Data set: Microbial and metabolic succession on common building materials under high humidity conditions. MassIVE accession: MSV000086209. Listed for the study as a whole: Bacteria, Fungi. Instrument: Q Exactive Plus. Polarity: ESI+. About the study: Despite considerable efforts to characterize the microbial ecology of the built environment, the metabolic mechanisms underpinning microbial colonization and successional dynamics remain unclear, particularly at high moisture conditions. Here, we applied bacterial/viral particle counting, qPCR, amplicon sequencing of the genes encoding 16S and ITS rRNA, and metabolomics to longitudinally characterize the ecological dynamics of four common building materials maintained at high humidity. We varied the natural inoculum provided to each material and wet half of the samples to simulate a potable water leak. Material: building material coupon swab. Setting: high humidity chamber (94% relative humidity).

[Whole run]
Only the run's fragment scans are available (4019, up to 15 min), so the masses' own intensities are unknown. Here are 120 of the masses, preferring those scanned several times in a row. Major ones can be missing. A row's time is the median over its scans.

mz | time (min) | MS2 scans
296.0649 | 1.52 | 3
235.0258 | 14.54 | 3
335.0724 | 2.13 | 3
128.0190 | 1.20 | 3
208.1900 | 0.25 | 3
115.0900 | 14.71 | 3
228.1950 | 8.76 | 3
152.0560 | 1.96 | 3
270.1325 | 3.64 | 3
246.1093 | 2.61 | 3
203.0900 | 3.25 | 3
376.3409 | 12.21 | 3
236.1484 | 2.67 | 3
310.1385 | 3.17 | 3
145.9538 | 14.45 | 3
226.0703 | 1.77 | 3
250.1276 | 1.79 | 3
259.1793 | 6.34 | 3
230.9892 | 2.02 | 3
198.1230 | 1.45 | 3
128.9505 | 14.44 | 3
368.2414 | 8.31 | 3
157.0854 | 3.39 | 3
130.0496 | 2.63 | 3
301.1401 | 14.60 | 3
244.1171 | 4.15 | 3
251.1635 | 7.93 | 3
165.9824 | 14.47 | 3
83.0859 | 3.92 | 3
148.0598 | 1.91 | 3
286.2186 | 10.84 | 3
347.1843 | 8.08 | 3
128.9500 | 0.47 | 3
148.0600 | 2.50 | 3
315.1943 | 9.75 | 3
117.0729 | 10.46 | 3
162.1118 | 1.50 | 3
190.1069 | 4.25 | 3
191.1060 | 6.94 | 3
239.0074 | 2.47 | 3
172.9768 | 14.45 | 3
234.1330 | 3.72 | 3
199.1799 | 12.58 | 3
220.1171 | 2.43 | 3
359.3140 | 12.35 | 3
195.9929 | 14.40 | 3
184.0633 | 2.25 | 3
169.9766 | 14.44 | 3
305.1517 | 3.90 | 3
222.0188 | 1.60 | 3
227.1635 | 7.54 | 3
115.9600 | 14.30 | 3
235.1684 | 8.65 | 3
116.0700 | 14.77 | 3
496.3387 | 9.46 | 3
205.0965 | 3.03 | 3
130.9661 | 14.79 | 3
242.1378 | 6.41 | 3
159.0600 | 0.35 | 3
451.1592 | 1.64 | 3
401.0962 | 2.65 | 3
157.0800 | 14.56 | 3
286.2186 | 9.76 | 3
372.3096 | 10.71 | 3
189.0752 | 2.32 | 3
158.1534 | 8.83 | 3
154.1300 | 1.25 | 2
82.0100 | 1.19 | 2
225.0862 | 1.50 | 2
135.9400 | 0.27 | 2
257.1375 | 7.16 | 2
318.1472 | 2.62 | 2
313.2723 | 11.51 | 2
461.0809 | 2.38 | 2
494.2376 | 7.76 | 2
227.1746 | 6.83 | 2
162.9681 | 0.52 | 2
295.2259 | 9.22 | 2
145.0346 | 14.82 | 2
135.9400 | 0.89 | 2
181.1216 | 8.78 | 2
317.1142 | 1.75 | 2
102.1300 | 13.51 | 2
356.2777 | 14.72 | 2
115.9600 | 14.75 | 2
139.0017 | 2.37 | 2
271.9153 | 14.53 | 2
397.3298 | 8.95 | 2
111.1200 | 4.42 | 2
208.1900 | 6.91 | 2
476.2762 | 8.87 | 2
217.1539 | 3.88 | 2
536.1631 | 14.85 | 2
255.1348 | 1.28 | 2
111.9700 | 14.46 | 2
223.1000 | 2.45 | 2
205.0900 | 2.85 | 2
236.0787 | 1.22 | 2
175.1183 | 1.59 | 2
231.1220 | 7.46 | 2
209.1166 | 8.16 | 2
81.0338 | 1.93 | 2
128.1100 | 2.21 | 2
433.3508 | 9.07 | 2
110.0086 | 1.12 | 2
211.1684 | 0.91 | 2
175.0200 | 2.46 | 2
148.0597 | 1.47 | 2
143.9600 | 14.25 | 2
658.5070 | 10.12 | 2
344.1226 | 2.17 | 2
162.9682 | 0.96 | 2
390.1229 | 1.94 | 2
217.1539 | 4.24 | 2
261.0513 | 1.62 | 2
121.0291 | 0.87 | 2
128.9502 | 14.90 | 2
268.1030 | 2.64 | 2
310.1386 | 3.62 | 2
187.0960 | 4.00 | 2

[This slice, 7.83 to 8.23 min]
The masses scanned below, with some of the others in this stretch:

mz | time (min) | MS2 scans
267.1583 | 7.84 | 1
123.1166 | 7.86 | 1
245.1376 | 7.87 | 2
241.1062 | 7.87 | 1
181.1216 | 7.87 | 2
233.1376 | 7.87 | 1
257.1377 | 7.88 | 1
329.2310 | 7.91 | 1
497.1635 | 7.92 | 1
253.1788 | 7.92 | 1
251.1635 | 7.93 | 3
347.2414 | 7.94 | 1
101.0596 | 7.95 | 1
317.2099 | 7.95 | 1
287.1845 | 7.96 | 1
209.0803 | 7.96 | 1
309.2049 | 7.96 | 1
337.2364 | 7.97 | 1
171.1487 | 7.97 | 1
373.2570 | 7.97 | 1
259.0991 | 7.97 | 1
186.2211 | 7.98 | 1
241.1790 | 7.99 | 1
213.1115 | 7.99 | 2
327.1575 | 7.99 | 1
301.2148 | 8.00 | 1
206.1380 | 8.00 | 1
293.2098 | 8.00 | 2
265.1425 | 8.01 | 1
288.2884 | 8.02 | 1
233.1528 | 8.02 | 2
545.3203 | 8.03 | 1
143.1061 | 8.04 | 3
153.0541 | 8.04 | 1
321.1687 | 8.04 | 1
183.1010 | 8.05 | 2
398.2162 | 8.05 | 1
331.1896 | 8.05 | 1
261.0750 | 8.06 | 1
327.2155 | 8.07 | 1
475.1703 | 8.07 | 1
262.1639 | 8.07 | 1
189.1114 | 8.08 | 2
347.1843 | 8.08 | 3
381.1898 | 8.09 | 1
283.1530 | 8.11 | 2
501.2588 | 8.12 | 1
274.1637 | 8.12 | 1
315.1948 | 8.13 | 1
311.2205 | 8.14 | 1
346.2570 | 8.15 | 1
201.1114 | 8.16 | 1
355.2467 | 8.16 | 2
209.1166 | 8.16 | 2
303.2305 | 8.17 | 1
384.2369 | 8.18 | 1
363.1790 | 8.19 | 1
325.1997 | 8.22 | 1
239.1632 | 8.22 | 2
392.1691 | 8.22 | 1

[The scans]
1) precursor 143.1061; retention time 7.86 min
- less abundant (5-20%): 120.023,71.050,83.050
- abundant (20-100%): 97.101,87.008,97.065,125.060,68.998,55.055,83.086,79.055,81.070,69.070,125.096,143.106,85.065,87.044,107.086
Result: Likely formula C8H14O2 ([M+H]+, ion C8H15O2+). (p = 1.00).
Peak assignments: m/z 143.106 C8H15O2+ (precursor); m/z 125.096 C8H13O+; m/z 107.086 C8H11+; m/z 97.101 C7H13+; m/z 97.065 C6H9O+; m/z 87.044 C4H7O2+; m/z 85.065 C5H9O+; m/z 83.086 C6H11+; m/z 83.050 C5H7O+; m/z 81.070 C6H9+; m/z 79.055 C6H7+; m/z 71.050 C4H7O+; m/z 69.070 C5H9+; m/z 55.055 C4H7+

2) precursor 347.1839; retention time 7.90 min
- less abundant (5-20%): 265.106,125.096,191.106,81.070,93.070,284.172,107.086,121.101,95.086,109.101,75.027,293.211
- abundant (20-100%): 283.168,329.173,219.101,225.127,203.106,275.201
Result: The ion is C20H27O5+. (p = 1.00).
Peak assignments: m/z 329.173 C20H25O4+; m/z 283.168 C19H23O2+; m/z 275.201 C18H27O2+; m/z 265.106 C14H17O5+; m/z 225.127 C16H17O+; m/z 219.101 C13H15O3+; m/z 203.106 C13H15O2+; m/z 191.106 C12H15O2+; m/z 125.096 C8H13O+; m/z 121.101 C9H13+; m/z 109.101 C8H13+; m/z 107.086 C8H11+; m/z 95.086 C7H11+; m/z 93.070 C7H9+; m/z 81.070 C6H9+

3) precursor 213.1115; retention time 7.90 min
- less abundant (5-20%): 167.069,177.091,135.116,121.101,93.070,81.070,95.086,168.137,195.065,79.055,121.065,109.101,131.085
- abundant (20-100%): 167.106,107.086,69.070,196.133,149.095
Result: Likely formula C11H16O4 ([M+H]+, ion C11H17O4+). (p = 0.97).
Peak assignments: m/z 177.091 C11H13O2+; m/z 167.106 C10H15O2+; m/z 167.069 C9H11O3+; m/z 149.095 C10H13O+; m/z 135.116 C10H15+; m/z 131.085 C10H11+; m/z 121.101 C9H13+; m/z 121.065 C8H9O+; m/z 109.101 C8H13+; m/z 107.086 C8H11+; m/z 95.086 C7H11+; m/z 93.070 C7H9+; m/z 81.070 C6H9+; m/z 79.055 C6H7+; m/z 69.070 C5H9+

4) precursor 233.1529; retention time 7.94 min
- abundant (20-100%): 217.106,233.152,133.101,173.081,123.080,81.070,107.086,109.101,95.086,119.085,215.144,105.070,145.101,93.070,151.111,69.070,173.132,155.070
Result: The ion is C15H21O2+. (p = 1.00).
Peak assignments: m/z 233.152 C15H21O2+ (precursor); m/z 215.144 C15H19O+; m/z 173.132 C13H17+; m/z 151.111 C10H15O+; m/z 145.101 C11H13+; m/z 133.101 C10H13+; m/z 123.080 C8H11O+; m/z 119.085 C9H11+; m/z 109.101 C8H13+; m/z 107.086 C8H11+; m/z 105.070 C8H9+; m/z 95.086 C7H11+; m/z 93.070 C7H9+; m/z 81.070 C6H9+; m/z 69.070 C5H9+

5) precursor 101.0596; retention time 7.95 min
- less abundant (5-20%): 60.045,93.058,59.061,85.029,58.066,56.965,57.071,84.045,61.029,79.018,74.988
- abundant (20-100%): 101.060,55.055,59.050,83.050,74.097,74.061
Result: [M+H]+ of C5H8O2; probably 5-valerolactone, O=C1CCCCO1 or a near isomer. (p = 0.72).
Peak assignments: m/z 101.060 C5H9O2+ (precursor); m/z 85.029 C4H5O2+; m/z 83.050 C5H7O+; m/z 61.029 C2H5O2+; m/z 59.050 C3H7O+; m/z 57.071 C4H9+; m/z 55.055 C4H7+
Chance of each structure for C5H8O2 [M+H]+: 24% 5-valerolactone, O=C1CCCCO1; 5% pent-3-enoic acid, CC=CCC(=O)O; 5% Gamma-Valerolactone, CC1CCC(=O)O1; 5% 3,3-Dimethylacrylic acid, CC(C)=CC(=O)O; 61% other

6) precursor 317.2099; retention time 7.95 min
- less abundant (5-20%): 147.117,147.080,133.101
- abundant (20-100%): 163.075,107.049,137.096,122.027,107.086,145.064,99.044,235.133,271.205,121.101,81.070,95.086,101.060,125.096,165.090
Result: The ion is C20H29O3+. (p = 1.00).
Peak assignments: m/z 271.205 C19H27O+; m/z 235.133 C14H19O3+; m/z 165.090 C10H13O2+; m/z 163.075 C10H11O2+; m/z 147.117 C11H15+; m/z 147.080 C10H11O+; m/z 145.064 C10H9O+; m/z 137.096 C9H13O+; m/z 133.101 C10H13+; m/z 125.096 C8H13O+; m/z 121.101 C9H13+; m/z 107.086 C8H11+; m/z 107.049 C7H7O+; m/z 101.060 C5H9O2+; m/z 99.044 C5H7O2+; m/z 95.086 C7H11+; m/z 81.070 C6H9+

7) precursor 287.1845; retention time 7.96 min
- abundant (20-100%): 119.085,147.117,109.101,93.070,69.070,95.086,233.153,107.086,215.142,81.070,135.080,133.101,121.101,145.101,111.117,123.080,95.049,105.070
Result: Likely formula C15H26O5 ([M+H]+, ion C15H27O5+). (p = 0.91).
Peak assignments: m/z 233.153 C15H21O2+; m/z 215.142 C15H19O+; m/z 147.117 C11H15+; m/z 145.101 C11H13+; m/z 135.080 C9H11O+; m/z 133.101 C10H13+; m/z 123.080 C8H11O+; m/z 121.101 C9H13+; m/z 119.085 C9H11+; m/z 111.117 C8H15+; m/z 109.101 C8H13+; m/z 107.086 C8H11+; m/z 105.070 C8H9+; m/z 95.086 C7H11+; m/z 95.049 C6H7O+; m/z 93.070 C7H9+; m/z 81.070 C6H9+; m/z 69.070 C5H9+

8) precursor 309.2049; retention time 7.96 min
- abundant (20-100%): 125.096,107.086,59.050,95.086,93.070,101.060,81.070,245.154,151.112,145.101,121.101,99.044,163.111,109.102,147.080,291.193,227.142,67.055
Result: The ion is C18H29O4+. (p = 0.98).
Peak assignments: m/z 245.154 C16H21O2+; m/z 163.111 C11H15O+; m/z 151.112 C10H15O+; m/z 147.080 C10H11O+; m/z 145.101 C11H13+; m/z 125.096 C8H13O+; m/z 121.101 C9H13+; m/z 109.102 C8H13+; m/z 107.086 C8H11+; m/z 101.060 C5H9O2+; m/z 99.044 C5H7O2+; m/z 95.086 C7H11+; m/z 93.070 C7H9+; m/z 81.070 C6H9+; m/z 67.055 C5H7+; m/z 59.050 C3H7O+

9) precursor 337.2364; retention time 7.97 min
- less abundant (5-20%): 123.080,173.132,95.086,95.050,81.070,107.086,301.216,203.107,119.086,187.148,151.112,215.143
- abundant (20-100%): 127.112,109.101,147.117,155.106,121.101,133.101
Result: The ion is C20H33O4+. (p = 1.00).
Peak assignments: m/z 301.216 C20H29O2+; m/z 187.148 C14H19+; m/z 173.132 C13H17+; m/z 155.106 C9H15O2+; m/z 151.112 C10H15O+; m/z 147.117 C11H15+; m/z 133.101 C10H13+; m/z 127.112 C8H15O+; m/z 123.080 C8H11O+; m/z 121.101 C9H13+; m/z 119.086 C9H11+; m/z 109.101 C8H13+; m/z 107.086 C8H11+; m/z 95.086 C7H11+; m/z 95.050 C6H7O+; m/z 81.070 C6H9+

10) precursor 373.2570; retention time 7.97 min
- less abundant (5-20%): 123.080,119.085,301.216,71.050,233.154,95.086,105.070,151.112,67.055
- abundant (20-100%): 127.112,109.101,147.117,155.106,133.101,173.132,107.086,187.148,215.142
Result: Likely formula C20H36O6 ([M+H]+, ion C20H37O6+). (p = 0.85). Likely class: Prenol lipids.
Peak assignments: m/z 301.216 C20H29O2+; m/z 187.148 C14H19+; m/z 173.132 C13H17+; m/z 155.106 C9H15O2+; m/z 151.112 C10H15O+; m/z 147.117 C11H15+; m/z 133.101 C10H13+; m/z 127.112 C8H15O+; m/z 123.080 C8H11O+; m/z 119.085 C9H11+; m/z 109.101 C8H13+; m/z 107.086 C8H11+; m/z 105.070 C8H9+; m/z 95.086 C7H11+; m/z 71.050 C4H7O+; m/z 67.055 C5H7+

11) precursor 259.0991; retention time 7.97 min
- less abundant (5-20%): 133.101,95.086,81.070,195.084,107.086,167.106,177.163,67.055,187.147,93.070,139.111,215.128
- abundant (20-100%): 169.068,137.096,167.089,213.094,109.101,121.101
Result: Best ion formula, uncertain: C12H19O4S+. (p = 0.89).
Peak assignments: m/z 215.128 C11H19O4+; m/z 213.094 C11H17O2S+; m/z 195.084 C11H15OS+; m/z 169.068 C9H13OS+; m/z 167.106 C10H15O2+; m/z 167.089 C10H15S+; m/z 139.111 C9H15O+; m/z 137.096 C9H13O+; m/z 133.101 C10H13+; m/z 121.101 C9H13+; m/z 109.101 C8H13+; m/z 107.086 C8H11+; m/z 95.086 C7H11+; m/z 93.070 C7H9+; m/z 81.070 C6H9+; m/z 67.055 C5H7+

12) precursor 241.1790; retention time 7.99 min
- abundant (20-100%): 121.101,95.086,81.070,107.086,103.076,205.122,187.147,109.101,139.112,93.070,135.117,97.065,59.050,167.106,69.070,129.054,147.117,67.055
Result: The ion is C14H25O3+. (p = 0.98).
Peak assignments: m/z 187.147 C14H19+; m/z 167.106 C10H15O2+; m/z 147.117 C11H15+; m/z 139.112 C9H15O+; m/z 135.117 C10H15+; m/z 129.054 C6H9O3+; m/z 121.101 C9H13+; m/z 109.101 C8H13+; m/z 107.086 C8H11+; m/z 103.076 C5H11O2+; m/z 97.065 C6H9O+; m/z 95.086 C7H11+; m/z 93.070 C7H9+; m/z 81.070 C6H9+; m/z 69.070 C5H9+; m/z 67.055 C5H7+; m/z 59.050 C3H7O+

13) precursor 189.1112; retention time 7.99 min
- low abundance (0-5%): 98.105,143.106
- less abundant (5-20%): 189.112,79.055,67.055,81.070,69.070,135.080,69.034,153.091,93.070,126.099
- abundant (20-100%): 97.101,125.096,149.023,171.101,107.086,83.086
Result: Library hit: Azelaic acid; C9H16O4; [M+H]+; C(CCCC(=O)O)CCCC(=O)O. (Lipids and lipid-like molecules / Fatty Acyls).
Peak assignments: m/z 189.112 C9H17O4+ (precursor); m/z 171.101 C9H15O3+; m/z 153.091 C9H13O2+; m/z 143.106 C8H15O2+; m/z 135.080 C9H11O+; m/z 125.096 C8H13O+; m/z 107.086 C8H11+; m/z 97.101 C7H13+; m/z 93.070 C7H9+; m/z 83.086 C6H11+; m/z 81.070 C6H9+; m/z 79.055 C6H7+; m/z 69.070 C5H9+; m/z 69.034 C4H5O+; m/z 67.055 C5H7+

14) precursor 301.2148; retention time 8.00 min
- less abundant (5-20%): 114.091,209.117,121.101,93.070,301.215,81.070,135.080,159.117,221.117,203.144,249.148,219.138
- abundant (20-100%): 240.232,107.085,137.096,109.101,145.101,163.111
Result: Best ion formula, uncertain: C20H29O2+. (p = 0.86).
Peak assignments: m/z 301.215 C20H29O2+ (precursor); m/z 219.138 C14H19O2+; m/z 203.144 C14H19O+; m/z 163.111 C11H15O+; m/z 159.117 C12H15+; m/z 145.101 C11H13+; m/z 137.096 C9H13O+; m/z 135.080 C9H11O+; m/z 121.101 C9H13+; m/z 109.101 C8H13+; m/z 107.085 C8H11+; m/z 93.070 C7H9+; m/z 81.070 C6H9+

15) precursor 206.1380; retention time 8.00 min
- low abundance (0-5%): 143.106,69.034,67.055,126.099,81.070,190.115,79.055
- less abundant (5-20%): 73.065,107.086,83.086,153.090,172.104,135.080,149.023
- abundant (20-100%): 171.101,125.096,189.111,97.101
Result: Elutes with scan 13, and the two masses fit one molecule, C9H16O4, as [M+H]+ there and [M+NH4]+ here. So this ion is probably C9H20NO4+.
Peak assignments: m/z 189.111 C9H17O4+; m/z 171.101 C9H15O3+; m/z 153.090 C9H13O2+; m/z 143.106 C8H15O2+; m/z 135.080 C9H11O+; m/z 125.096 C8H13O+; m/z 107.086 C8H11+; m/z 97.101 C7H13+; m/z 83.086 C6H11+; m/z 73.065 C4H9O+
Chance of each structure for C9H16O4 [M+NH4]+: 36% Azelaic acid, O=C(O)CCCCCCCC(=O)O; 64% other

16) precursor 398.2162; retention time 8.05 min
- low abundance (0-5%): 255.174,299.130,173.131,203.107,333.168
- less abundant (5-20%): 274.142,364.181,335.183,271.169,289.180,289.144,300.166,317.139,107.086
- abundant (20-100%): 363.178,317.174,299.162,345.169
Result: Likely formula C20H28O7 ([M+NH4]+, ion C20H32NO7+). (p = 0.96).
Peak assignments: m/z 363.178 C20H27O6+; m/z 345.169 C20H25O5+; m/z 333.168 C19H25O5+; m/z 317.174 C19H25O4+; m/z 317.139 C18H21O5+; m/z 289.180 C18H25O3+; m/z 289.144 C17H21O4+; m/z 271.169 C18H23O2+; m/z 255.174 C18H23O+; m/z 203.107 C13H15O2+; m/z 173.131 C13H17+; m/z 107.086 C8H11+

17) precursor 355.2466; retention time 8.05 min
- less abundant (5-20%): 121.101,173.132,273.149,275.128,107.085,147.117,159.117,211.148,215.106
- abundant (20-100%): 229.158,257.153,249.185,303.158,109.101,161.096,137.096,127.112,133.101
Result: Best ion formula, uncertain: C20H35O5+. (p = 0.59).
Peak assignments: m/z 257.153 C17H21O2+; m/z 249.185 C16H25O2+; m/z 173.132 C13H17+; m/z 161.096 C11H13O+; m/z 159.117 C12H15+; m/z 147.117 C11H15+; m/z 137.096 C9H13O+; m/z 133.101 C10H13+; m/z 127.112 C8H15O+; m/z 121.101 C9H13+; m/z 109.101 C8H13+; m/z 107.085 C8H11+

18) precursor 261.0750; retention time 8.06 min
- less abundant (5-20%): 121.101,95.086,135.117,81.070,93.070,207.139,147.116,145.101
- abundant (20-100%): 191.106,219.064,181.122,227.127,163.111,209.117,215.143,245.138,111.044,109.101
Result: Likely formula C14H12O5 ([M+H]+, ion C14H13O5+). Much of the strong signal is not assigned to this ion.

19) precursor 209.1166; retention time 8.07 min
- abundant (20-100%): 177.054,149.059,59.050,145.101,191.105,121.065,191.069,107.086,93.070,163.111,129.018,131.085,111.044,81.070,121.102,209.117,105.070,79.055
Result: The ion is C12H17O3+. May be an in-source fragment. (p = 0.99).
Peak assignments: m/z 209.117 C12H17O3+ (precursor); m/z 163.111 C11H15O+; m/z 149.059 C9H9O2+; m/z 145.101 C11H13+; m/z 131.085 C10H11+; m/z 121.102 C9H13+; m/z 121.065 C8H9O+; m/z 111.044 C6H7O2+; m/z 107.086 C8H11+; m/z 105.070 C8H9+; m/z 93.070 C7H9+; m/z 81.070 C6H9+; m/z 79.055 C6H7+; m/z 59.050 C3H7O+

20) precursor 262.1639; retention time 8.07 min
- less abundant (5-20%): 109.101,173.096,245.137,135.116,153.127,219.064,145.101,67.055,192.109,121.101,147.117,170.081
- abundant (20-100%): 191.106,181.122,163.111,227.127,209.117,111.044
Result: Likely formula C12H20O5 ([M+NH4]+, ion C12H24NO5+). (p = 0.98).
Peak assignments: m/z 245.137 C12H21O5+; m/z 227.127 C12H19O4+; m/z 209.117 C12H17O3+; m/z 191.106 C12H15O2+; m/z 181.122 C11H17O2+; m/z 173.096 C12H13O+; m/z 163.111 C11H15O+; m/z 153.127 C10H17O+; m/z 147.117 C11H15+; m/z 145.101 C11H13+; m/z 135.116 C10H15+; m/z 121.101 C9H13+; m/z 111.044 C6H7O2+; m/z 109.101 C8H13+; m/z 67.055 C5H7+

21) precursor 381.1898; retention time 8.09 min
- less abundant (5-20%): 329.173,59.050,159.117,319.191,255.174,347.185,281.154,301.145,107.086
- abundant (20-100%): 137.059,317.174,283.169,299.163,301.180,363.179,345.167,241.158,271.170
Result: Elutes with scan 16, and the two masses fit one molecule, C20H28O7, as [M+NH4]+ there and [M+H]+ here. That would make the ion C20H29O7+.
Peak assignments: m/z 363.179 C20H27O6+; m/z 319.191 C19H27O4+; m/z 317.174 C19H25O4+; m/z 301.180 C19H25O3+; m/z 299.163 C19H23O3+; m/z 283.169 C19H23O2+; m/z 281.154 C19H21O2+; m/z 271.170 C18H23O2+; m/z 255.174 C18H23O+; m/z 241.158 C17H21O+; m/z 159.117 C12H15+; m/z 137.059 C8H9O2+; m/z 107.086 C8H11+; m/z 59.050 C3H7O+

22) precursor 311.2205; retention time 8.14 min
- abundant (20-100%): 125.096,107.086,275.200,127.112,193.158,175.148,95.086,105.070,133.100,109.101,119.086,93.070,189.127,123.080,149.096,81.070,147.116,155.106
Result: The ion is C18H31O4+. (p = 1.00).
Peak assignments: m/z 275.200 C18H27O2+; m/z 193.158 C13H21O+; m/z 175.148 C13H19+; m/z 155.106 C9H15O2+; m/z 149.096 C10H13O+; m/z 147.116 C11H15+; m/z 133.100 C10H13+; m/z 127.112 C8H15O+; m/z 125.096 C8H13O+; m/z 123.080 C8H11O+; m/z 119.086 C9H11+; m/z 109.101 C8H13+; m/z 107.086 C8H11+; m/z 105.070 C8H9+; m/z 95.086 C7H11+; m/z 93.070 C7H9+; m/z 81.070 C6H9+

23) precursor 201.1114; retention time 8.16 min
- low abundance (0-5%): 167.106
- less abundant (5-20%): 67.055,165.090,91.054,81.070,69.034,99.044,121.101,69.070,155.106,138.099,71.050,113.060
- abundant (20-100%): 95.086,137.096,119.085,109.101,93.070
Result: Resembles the [M+H]+ spectrum of Azelaic acid (O=C(O)CCCCCCCC(=O)O, m/z 189.1121); the precursor differs by +C. (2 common, 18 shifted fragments) Ion C10H17O4+, neutral C10H16O4. The link is tentative.
Peak assignments: m/z 165.090 C10H13O2+; m/z 155.106 C9H15O2+; m/z 137.096 C9H13O+; m/z 121.101 C9H13+; m/z 119.085 C9H11+; m/z 109.101 C8H13+; m/z 99.044 C5H7O2+; m/z 95.086 C7H11+; m/z 93.070 C7H9+; m/z 91.054 C7H7+; m/z 81.070 C6H9+; m/z 71.050 C4H7O+; m/z 69.070 C5H9+; m/z 69.034 C4H5O+; m/z 67.055 C5H7+

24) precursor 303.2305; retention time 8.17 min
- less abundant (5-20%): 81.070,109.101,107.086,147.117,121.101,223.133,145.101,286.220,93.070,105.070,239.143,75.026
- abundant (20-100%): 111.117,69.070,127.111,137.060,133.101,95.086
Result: The ion is C20H31O2+. (p = 1.00).
Peak assignments: m/z 147.117 C11H15+; m/z 145.101 C11H13+; m/z 137.060 C8H9O2+; m/z 133.101 C10H13+; m/z 127.111 C8H15O+; m/z 121.101 C9H13+; m/z 111.117 C8H15+; m/z 109.101 C8H13+; m/z 107.086 C8H11+; m/z 105.070 C8H9+; m/z 95.086 C7H11+; m/z 93.070 C7H9+; m/z 81.070 C6H9+; m/z 69.070 C5H9+
Chance of each structure for C20H30O2 [M+H]+: 16% (5xi,9xi,13alpha)-Pimara-7,15-dien-18-oic acid, C=CC1(C)CCC2C(=CCC3C(C)(C(=O)O)CCCC23C)C1; 84% other

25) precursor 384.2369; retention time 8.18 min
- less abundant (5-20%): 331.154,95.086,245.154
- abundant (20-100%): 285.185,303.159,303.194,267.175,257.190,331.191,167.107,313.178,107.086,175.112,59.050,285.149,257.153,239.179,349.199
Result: Likely formula C20H30O6 ([M+NH4]+, ion C20H34NO6+). (p = 0.96).
Peak assignments: m/z 331.191 C20H27O4+; m/z 313.178 C20H25O3+; m/z 303.194 C19H27O3+; m/z 303.159 C18H23O4+; m/z 285.185 C19H25O2+; m/z 285.149 C18H21O3+; m/z 267.175 C19H23O+; m/z 257.190 C18H25O+; m/z 257.153 C17H21O2+; m/z 239.179 C18H23+; m/z 175.112 C12H15O+; m/z 167.107 C10H15O2+; m/z 107.086 C8H11+; m/z 95.086 C7H11+; m/z 59.050 C3H7O+

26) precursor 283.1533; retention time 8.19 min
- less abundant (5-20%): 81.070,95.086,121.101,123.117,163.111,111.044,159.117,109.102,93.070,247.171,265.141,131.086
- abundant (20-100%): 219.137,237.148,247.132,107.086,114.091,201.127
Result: Likely formula C15H22O5 ([M+H]+, ion C15H23O5+). (p = 0.92).
Peak assignments: m/z 247.132 C15H19O3+; m/z 237.148 C14H21O3+; m/z 219.137 C14H19O2+; m/z 201.127 C14H17O+; m/z 163.111 C11H15O+; m/z 159.117 C12H15+; m/z 131.086 C10H11+; m/z 123.117 C9H15+; m/z 121.101 C9H13+; m/z 111.044 C6H7O2+; m/z 109.102 C8H13+; m/z 107.086 C8H11+; m/z 95.086 C7H11+; m/z 93.070 C7H9+; m/z 81.070 C6H9+

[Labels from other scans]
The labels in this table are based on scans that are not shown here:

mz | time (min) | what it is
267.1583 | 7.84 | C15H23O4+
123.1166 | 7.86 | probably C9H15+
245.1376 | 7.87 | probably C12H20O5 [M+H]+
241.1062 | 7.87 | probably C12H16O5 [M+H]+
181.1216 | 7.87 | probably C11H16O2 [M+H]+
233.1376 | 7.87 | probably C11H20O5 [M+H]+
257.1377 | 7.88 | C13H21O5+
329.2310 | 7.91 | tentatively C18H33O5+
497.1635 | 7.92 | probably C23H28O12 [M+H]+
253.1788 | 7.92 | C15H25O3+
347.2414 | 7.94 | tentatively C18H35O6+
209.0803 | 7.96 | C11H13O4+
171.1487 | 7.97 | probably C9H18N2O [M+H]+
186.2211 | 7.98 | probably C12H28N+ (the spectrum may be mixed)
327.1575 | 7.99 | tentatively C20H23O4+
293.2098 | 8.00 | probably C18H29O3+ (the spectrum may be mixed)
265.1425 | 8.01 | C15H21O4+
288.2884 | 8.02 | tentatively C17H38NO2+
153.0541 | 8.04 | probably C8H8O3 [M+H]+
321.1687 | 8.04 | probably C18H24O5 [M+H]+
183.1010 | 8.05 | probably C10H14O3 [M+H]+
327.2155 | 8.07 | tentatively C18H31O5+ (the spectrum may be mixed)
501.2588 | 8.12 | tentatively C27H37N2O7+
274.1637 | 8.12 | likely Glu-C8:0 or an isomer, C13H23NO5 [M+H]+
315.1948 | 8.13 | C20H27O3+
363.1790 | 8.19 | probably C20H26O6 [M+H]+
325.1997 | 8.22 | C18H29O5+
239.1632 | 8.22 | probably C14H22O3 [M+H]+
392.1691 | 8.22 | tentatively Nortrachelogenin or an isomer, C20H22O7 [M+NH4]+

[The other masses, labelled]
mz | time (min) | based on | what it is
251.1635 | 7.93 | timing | probably [M+H-2H2O]+ of the molecule that gives 287.1845 (C15H26O5)
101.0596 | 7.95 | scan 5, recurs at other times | likely 5-valerolactone or an isomer, C5H8O2 [M+H]+ (perhaps background, or a peak's tail)
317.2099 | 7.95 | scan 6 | C20H29O3+
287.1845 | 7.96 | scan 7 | probably C15H26O5 [M+H]+
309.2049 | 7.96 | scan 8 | C18H29O4+
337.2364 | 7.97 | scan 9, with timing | probably [M+H-2H2O]+ of the molecule that gives 373.2570 (C20H36O6)
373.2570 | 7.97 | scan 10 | probably C20H36O6 [M+H]+
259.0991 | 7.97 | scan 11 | tentatively C12H19O4S+
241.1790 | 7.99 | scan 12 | C14H25O3+
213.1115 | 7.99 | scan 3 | probably C11H16O4 [M+H]+
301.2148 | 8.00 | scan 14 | tentatively C20H29O2+
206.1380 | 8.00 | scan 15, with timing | probably [M+NH4]+ of the molecule that gives 189.1114 (putatively Azelaic acid)
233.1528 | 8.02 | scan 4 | C15H21O2+
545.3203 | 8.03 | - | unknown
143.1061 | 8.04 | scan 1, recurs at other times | probably C8H14O2 [M+H]+ (perhaps background, or a peak's tail)
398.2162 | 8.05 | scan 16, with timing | probably [M+NH4]+ of the molecule that gives 381.1898 (C20H28O7)
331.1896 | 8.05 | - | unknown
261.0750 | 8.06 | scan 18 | probably C14H12O5 [M+H]+ (the spectrum may be mixed)
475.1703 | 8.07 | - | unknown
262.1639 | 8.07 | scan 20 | probably C12H20O5 [M+NH4]+
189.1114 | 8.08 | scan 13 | putatively Azelaic acid, C9H16O4 [M+H]+
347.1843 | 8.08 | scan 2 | C20H27O5+
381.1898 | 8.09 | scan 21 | probably C20H28O7 [M+H]+
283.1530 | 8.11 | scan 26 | probably C15H22O5 [M+H]+
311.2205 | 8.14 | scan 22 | C18H31O4+
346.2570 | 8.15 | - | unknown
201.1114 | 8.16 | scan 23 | probably C10H16O4 [M+H]+
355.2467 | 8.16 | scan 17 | tentatively C20H35O5+
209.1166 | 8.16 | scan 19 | C12H17O3+
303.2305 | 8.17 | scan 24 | C20H31O2+
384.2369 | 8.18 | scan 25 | probably C20H30O6 [M+NH4]+

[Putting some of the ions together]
- At 7.96 min, 2 masses probably come from one molecule, C15H26O5: 287.1845 [M+H]+ and 251.1635 [M+H-2H2O]+.
- At 7.97 min, 2 masses probably come from one molecule, C20H36O6: 373.2570 [M+H]+ and 337.2364 [M+H-2H2O]+.
- At 8.08 min, 2 masses probably come from one molecule, putatively Azelaic acid (C9H16O4): 189.1114 [M+H]+ and 206.1380 [M+NH4]+.
- At 8.09 min, 2 masses probably come from one molecule, C20H28O7: 381.1898 [M+H]+ and 398.2162 [M+NH4]+.